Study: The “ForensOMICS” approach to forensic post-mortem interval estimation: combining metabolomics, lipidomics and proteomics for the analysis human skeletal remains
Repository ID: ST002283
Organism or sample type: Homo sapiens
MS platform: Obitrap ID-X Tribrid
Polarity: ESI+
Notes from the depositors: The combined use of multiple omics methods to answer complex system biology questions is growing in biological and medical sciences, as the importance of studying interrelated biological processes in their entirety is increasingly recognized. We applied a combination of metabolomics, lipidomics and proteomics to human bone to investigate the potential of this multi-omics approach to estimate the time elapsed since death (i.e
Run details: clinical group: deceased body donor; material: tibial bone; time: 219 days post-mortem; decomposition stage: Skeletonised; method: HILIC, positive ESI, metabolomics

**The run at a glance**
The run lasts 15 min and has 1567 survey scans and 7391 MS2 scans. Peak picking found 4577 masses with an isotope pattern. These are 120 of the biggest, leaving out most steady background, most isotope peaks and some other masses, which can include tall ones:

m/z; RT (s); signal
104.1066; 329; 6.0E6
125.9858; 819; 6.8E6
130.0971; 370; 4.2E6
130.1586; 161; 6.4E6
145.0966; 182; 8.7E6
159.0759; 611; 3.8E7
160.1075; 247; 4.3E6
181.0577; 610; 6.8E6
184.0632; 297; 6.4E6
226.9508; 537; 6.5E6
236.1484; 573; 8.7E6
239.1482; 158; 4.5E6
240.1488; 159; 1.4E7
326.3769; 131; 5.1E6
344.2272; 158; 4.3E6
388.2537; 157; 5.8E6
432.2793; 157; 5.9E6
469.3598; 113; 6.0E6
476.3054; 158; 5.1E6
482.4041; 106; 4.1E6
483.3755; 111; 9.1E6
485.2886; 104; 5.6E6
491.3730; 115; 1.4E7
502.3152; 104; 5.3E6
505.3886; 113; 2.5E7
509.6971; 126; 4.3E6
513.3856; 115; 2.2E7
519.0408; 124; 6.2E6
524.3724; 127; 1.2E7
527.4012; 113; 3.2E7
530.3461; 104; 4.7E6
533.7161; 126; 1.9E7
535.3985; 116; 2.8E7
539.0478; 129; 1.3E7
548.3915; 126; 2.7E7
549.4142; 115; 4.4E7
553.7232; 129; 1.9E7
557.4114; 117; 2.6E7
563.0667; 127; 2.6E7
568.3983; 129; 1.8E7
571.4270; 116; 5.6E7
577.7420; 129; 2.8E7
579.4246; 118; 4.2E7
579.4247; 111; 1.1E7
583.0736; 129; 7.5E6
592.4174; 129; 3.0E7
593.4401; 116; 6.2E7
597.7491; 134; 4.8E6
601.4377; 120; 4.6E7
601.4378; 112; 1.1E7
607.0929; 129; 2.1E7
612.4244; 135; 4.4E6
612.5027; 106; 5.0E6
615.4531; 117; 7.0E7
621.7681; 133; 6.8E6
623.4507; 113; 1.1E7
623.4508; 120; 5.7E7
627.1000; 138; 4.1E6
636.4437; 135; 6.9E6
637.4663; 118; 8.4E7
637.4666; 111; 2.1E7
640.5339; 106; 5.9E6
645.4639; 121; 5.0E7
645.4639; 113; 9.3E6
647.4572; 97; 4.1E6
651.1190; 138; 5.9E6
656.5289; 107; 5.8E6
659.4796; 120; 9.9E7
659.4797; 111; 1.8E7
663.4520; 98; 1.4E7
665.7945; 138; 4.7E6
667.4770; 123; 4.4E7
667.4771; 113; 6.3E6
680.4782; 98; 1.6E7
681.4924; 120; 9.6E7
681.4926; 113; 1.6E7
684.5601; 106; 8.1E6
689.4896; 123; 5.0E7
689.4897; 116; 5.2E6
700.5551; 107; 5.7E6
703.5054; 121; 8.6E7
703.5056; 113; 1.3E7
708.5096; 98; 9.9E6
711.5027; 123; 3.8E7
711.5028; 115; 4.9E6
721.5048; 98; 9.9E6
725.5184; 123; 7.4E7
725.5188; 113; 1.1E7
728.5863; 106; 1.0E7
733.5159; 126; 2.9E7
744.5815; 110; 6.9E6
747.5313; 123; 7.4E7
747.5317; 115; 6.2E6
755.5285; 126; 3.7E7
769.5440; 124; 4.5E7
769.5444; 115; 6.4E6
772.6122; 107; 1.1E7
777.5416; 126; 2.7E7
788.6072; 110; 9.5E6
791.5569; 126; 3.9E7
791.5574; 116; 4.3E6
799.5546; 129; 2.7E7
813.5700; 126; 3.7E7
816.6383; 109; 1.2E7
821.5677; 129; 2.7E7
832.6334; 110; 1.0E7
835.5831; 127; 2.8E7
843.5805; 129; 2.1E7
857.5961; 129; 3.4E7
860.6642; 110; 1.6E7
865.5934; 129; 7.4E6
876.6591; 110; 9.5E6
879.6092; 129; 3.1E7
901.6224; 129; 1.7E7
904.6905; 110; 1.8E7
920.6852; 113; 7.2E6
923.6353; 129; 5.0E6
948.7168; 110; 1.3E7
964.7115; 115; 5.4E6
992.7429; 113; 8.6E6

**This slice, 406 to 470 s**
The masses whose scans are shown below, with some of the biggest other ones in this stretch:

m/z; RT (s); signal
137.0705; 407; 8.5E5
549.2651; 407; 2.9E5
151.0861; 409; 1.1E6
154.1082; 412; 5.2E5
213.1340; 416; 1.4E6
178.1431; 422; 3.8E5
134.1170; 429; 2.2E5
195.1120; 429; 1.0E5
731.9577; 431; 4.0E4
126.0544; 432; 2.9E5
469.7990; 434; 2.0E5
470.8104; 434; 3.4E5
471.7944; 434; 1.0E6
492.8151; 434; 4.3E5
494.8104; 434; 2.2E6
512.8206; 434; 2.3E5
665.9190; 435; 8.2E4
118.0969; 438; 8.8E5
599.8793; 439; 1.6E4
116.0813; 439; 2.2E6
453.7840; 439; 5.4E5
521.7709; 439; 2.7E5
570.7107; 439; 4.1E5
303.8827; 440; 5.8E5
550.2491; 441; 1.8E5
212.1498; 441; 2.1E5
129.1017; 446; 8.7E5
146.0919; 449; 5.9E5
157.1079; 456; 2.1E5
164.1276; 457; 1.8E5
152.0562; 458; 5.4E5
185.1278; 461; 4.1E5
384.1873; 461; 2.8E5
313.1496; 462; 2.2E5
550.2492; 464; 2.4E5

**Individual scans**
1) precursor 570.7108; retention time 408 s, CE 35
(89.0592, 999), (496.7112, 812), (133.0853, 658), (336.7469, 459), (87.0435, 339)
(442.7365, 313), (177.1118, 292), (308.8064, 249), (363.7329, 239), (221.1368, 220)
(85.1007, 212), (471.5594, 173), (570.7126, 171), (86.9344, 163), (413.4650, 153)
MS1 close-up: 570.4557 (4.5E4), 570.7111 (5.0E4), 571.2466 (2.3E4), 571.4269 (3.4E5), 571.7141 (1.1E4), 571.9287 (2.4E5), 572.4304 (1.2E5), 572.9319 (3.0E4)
Likely inorganic or metal-containing ion. A better scan would help confirm this. The spectrum may be mixed.

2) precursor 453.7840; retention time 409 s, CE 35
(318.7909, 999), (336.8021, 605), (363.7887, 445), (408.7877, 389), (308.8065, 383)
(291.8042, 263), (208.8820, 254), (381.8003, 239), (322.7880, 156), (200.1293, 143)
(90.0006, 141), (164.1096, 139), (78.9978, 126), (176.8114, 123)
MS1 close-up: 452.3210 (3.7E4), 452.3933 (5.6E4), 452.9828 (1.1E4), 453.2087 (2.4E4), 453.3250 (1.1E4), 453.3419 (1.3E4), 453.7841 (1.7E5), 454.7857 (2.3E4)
Likely inorganic or metal-containing ion.

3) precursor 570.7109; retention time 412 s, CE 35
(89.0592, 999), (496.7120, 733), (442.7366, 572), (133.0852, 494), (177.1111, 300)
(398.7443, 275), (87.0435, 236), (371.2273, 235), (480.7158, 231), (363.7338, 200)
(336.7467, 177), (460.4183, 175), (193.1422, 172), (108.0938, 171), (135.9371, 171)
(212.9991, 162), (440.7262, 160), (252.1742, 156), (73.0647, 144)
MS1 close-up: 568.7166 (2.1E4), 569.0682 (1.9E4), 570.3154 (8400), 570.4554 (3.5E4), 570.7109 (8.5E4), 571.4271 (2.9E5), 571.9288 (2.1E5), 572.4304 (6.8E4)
Likely inorganic or metal-containing ion. A better scan would help confirm this.

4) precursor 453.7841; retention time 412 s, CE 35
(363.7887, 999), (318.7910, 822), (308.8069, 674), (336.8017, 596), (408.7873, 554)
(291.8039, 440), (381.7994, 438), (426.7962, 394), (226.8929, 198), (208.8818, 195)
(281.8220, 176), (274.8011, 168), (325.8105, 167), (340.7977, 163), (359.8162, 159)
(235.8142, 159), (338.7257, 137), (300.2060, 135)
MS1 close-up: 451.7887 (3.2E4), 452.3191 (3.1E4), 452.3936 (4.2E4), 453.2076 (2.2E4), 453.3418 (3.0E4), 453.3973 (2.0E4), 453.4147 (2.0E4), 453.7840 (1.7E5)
Likely inorganic or metal-containing ion.

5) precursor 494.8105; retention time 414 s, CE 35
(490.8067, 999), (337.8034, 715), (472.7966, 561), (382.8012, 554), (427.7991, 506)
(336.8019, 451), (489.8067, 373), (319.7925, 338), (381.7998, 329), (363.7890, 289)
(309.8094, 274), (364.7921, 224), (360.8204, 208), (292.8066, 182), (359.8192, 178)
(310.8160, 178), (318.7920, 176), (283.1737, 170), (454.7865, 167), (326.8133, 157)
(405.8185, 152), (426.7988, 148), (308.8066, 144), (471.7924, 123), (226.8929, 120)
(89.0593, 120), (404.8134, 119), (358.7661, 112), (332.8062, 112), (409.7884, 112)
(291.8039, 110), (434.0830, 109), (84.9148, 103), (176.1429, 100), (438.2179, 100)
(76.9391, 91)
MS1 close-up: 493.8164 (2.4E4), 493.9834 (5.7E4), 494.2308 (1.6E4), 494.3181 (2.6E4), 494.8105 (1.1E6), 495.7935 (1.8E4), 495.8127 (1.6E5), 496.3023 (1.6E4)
Likely inorganic or metal-containing ion.

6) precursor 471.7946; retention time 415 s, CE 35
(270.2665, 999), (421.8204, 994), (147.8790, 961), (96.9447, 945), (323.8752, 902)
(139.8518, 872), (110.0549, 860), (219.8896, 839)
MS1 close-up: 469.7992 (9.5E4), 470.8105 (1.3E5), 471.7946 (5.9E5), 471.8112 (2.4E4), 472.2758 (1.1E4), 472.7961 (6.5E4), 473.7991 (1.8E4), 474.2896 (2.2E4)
Likely inorganic or metal-containing ion.

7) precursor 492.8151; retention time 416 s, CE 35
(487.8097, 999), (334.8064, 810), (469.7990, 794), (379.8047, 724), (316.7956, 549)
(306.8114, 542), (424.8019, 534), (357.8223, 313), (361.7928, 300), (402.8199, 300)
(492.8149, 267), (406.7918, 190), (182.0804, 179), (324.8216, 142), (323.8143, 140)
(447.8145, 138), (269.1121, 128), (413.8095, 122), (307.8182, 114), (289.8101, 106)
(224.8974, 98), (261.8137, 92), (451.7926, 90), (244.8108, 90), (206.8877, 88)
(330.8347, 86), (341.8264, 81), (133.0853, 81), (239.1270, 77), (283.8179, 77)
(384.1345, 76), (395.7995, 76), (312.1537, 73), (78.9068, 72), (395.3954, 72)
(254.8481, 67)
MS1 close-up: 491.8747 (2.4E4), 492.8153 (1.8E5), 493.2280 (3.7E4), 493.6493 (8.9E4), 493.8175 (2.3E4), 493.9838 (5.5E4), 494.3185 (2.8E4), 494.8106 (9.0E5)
Likely inorganic or metal-containing ion.

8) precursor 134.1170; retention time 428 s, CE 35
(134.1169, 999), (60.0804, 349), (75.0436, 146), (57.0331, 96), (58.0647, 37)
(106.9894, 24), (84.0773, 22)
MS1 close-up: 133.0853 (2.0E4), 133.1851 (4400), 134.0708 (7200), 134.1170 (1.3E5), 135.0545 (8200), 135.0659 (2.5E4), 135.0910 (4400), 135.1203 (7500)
Composition C6H16NO2+; not identified further.
Fragment ions: 57.0331: C3H5O+; 58.0647: C3H8N+ loss of C3H8O2; 60.0804: C3H10N+ loss of C3H6O2; 75.0436: C3H7O2+ loss of C3H9N; 134.1169: C6H16NO2+ precursor

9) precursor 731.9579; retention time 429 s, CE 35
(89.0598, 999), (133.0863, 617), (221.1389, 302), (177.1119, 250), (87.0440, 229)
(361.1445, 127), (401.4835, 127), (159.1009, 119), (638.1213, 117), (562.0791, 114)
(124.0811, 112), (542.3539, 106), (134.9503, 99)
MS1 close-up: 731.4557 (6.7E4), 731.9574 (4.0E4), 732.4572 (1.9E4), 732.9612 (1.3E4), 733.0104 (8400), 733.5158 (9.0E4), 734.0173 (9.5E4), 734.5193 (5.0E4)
No annotation. The spectrum may be mixed.

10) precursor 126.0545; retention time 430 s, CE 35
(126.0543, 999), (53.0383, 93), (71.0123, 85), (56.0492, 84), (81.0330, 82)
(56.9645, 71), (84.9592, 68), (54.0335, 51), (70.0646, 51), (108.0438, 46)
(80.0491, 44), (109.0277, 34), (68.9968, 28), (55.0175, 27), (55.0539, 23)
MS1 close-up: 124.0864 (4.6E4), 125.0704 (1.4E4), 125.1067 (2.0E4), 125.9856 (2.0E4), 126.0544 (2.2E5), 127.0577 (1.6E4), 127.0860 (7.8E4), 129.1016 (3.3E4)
C6H8NO2+; most likely C6H7NO2 as [M+H]+. No structure assigned.
Fragment ions: 53.0383: C4H5+ loss of C2H3NO2; 54.0335: C3H4N+ loss of C3H4O2; 55.0175: C3H3O+ loss of C3H5NO; 55.0539: C4H7+ loss of C2HNO2; 56.0492: C3H6N+ loss of C3H2O2; 68.9968: C3HO2+ loss of C3H7N; 70.0646: C4H8N+ loss of C2O2; 71.0123: C3H3O2+ loss of C3H5N; 80.0491: C5H6N+ loss of CH2O2; 81.0330: C5H5O+ loss of CH3NO; 108.0438: C6H6NO+ loss of H2O; 109.0277: C6H5O2+ loss of NH3; 126.0543: C6H8NO2+ precursor
Candidates for C6H7NO2 [M+H]+, with the chance of each: 2-methyl-4H-1,4-oxazepin-5-one, CC1=CNC(=O)C=CO1, p=6%; Cc1occc(=O)c1N (in silico), p=4%; Cc1c(N)occc1=O (in silico), p=3%; not listed, p=87%

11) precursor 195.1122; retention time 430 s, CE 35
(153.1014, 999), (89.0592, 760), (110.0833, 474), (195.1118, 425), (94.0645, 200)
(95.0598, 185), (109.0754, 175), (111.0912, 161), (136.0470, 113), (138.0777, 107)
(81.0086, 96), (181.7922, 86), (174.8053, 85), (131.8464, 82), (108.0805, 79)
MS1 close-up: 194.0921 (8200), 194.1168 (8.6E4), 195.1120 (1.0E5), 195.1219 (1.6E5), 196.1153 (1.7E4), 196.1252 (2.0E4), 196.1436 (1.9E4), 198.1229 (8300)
C10H15N2O2+; most likely C10H14N2O2 as [M+H]+. No structure assigned. The spectrum may be mixed.
Fragment ions: 81.0086: C3HN2O+; 94.0645: C6H8N+; 95.0598: C5H7N2+; 108.0805: C7H10N+ loss of C3H5NO2; 109.0754: C6H9N2+ loss of C4H6O2; 111.0912: C6H11N2+ loss of C4H4O2; 138.0777: C7H10N2O+•; 153.1014: C8H13N2O+ loss of C2H2O; 195.1118: C10H15N2O2+ precursor
Candidates for C10H14N2O2 [M+H]+, with the chance of each: 1-(4-acetyl-2,3-dimethylpyrazin-1-yl)ethanone, CC(=O)N1C=CN(C(C)=O)C(C)=C1C, p=15%; 1-(4-acetyl-2,5-dimethylpyrazin-1-yl)ethanone, CC(=O)N1C=C(C)N(C(C)=O)C=C1C, p=8%; not listed, p=77%

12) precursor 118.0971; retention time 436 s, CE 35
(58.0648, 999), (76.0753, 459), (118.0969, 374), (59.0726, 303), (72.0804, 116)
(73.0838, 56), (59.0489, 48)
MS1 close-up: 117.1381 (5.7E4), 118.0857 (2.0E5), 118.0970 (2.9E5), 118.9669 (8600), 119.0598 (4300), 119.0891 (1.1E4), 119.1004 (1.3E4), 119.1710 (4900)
C4H12N3O+; most likely C4H11N3O as [M+H]+. No structure assigned. Class: Organonitrogen compounds.
Fragment ions: 58.0648: C3H8N+ loss of CH4N2O; 59.0489: C3H7O+ loss of CH5N3; 76.0753: C3H10NO+ loss of CH2N2; 118.0969: C4H12N3O+ precursor
Candidates for C4H11N3O [M+H]+, with the chance of each: 2-(3-hydroxypropyl)guanidine, N=C(N)NCCCO, p=44%; not listed, p=56%

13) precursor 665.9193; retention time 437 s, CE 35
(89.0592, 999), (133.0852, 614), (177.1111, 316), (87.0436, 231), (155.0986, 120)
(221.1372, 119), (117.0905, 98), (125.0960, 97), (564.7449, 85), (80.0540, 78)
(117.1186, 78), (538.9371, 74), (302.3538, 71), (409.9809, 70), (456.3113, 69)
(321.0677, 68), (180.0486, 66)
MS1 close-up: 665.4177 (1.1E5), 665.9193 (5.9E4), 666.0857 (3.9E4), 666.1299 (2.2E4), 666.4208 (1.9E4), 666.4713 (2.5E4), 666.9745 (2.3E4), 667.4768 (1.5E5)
No annotation. The spectrum may be mixed.

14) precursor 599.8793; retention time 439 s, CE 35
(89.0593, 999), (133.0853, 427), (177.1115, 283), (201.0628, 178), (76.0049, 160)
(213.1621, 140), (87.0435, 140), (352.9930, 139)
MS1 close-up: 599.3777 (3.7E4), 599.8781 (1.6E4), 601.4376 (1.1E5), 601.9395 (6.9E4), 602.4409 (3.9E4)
No annotation. The spectrum may be mixed.

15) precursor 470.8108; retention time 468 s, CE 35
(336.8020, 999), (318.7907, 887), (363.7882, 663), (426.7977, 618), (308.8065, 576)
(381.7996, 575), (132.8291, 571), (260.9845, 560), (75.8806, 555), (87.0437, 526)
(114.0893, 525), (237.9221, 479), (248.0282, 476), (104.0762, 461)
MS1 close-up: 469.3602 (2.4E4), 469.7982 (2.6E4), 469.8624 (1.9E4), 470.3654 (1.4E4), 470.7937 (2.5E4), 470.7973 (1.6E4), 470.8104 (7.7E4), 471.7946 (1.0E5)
Likely inorganic or metal-containing ion.

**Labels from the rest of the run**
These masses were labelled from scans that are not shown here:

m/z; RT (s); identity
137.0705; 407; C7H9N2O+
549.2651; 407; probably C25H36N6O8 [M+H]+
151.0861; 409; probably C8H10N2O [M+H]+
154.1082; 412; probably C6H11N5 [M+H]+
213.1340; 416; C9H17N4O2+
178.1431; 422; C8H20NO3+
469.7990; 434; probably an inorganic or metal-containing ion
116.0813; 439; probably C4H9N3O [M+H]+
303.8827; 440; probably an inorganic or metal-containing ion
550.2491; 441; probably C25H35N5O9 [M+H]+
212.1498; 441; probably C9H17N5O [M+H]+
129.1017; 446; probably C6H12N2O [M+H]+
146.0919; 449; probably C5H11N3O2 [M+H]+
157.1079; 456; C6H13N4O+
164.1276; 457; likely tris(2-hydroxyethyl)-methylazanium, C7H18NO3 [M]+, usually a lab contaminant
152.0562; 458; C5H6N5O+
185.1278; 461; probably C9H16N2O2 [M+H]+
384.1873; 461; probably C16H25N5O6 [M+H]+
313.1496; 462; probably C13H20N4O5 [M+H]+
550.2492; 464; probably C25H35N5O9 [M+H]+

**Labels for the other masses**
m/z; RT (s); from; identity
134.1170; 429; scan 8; C6H16NO2+
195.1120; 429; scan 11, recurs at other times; probably C10H14N2O2 [M+H]+ (the spectrum may be mixed) (perhaps background, or a peak's tail)
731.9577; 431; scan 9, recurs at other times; unassigned (perhaps background, or a peak's tail)
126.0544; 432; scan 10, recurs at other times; probably C6H7NO2 [M+H]+ (perhaps background, or a peak's tail)
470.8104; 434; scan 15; probably an inorganic or metal-containing ion
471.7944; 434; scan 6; probably an inorganic or metal-containing ion
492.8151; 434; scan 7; probably an inorganic or metal-containing ion
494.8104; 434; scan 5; probably an inorganic or metal-containing ion
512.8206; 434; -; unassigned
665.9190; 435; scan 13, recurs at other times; unassigned (perhaps background, or a peak's tail)
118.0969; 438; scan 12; probably C4H11N3O [M+H]+
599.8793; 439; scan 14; unassigned
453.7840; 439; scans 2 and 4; probably an inorganic or metal-containing ion
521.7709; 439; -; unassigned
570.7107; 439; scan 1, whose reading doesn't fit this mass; unassigned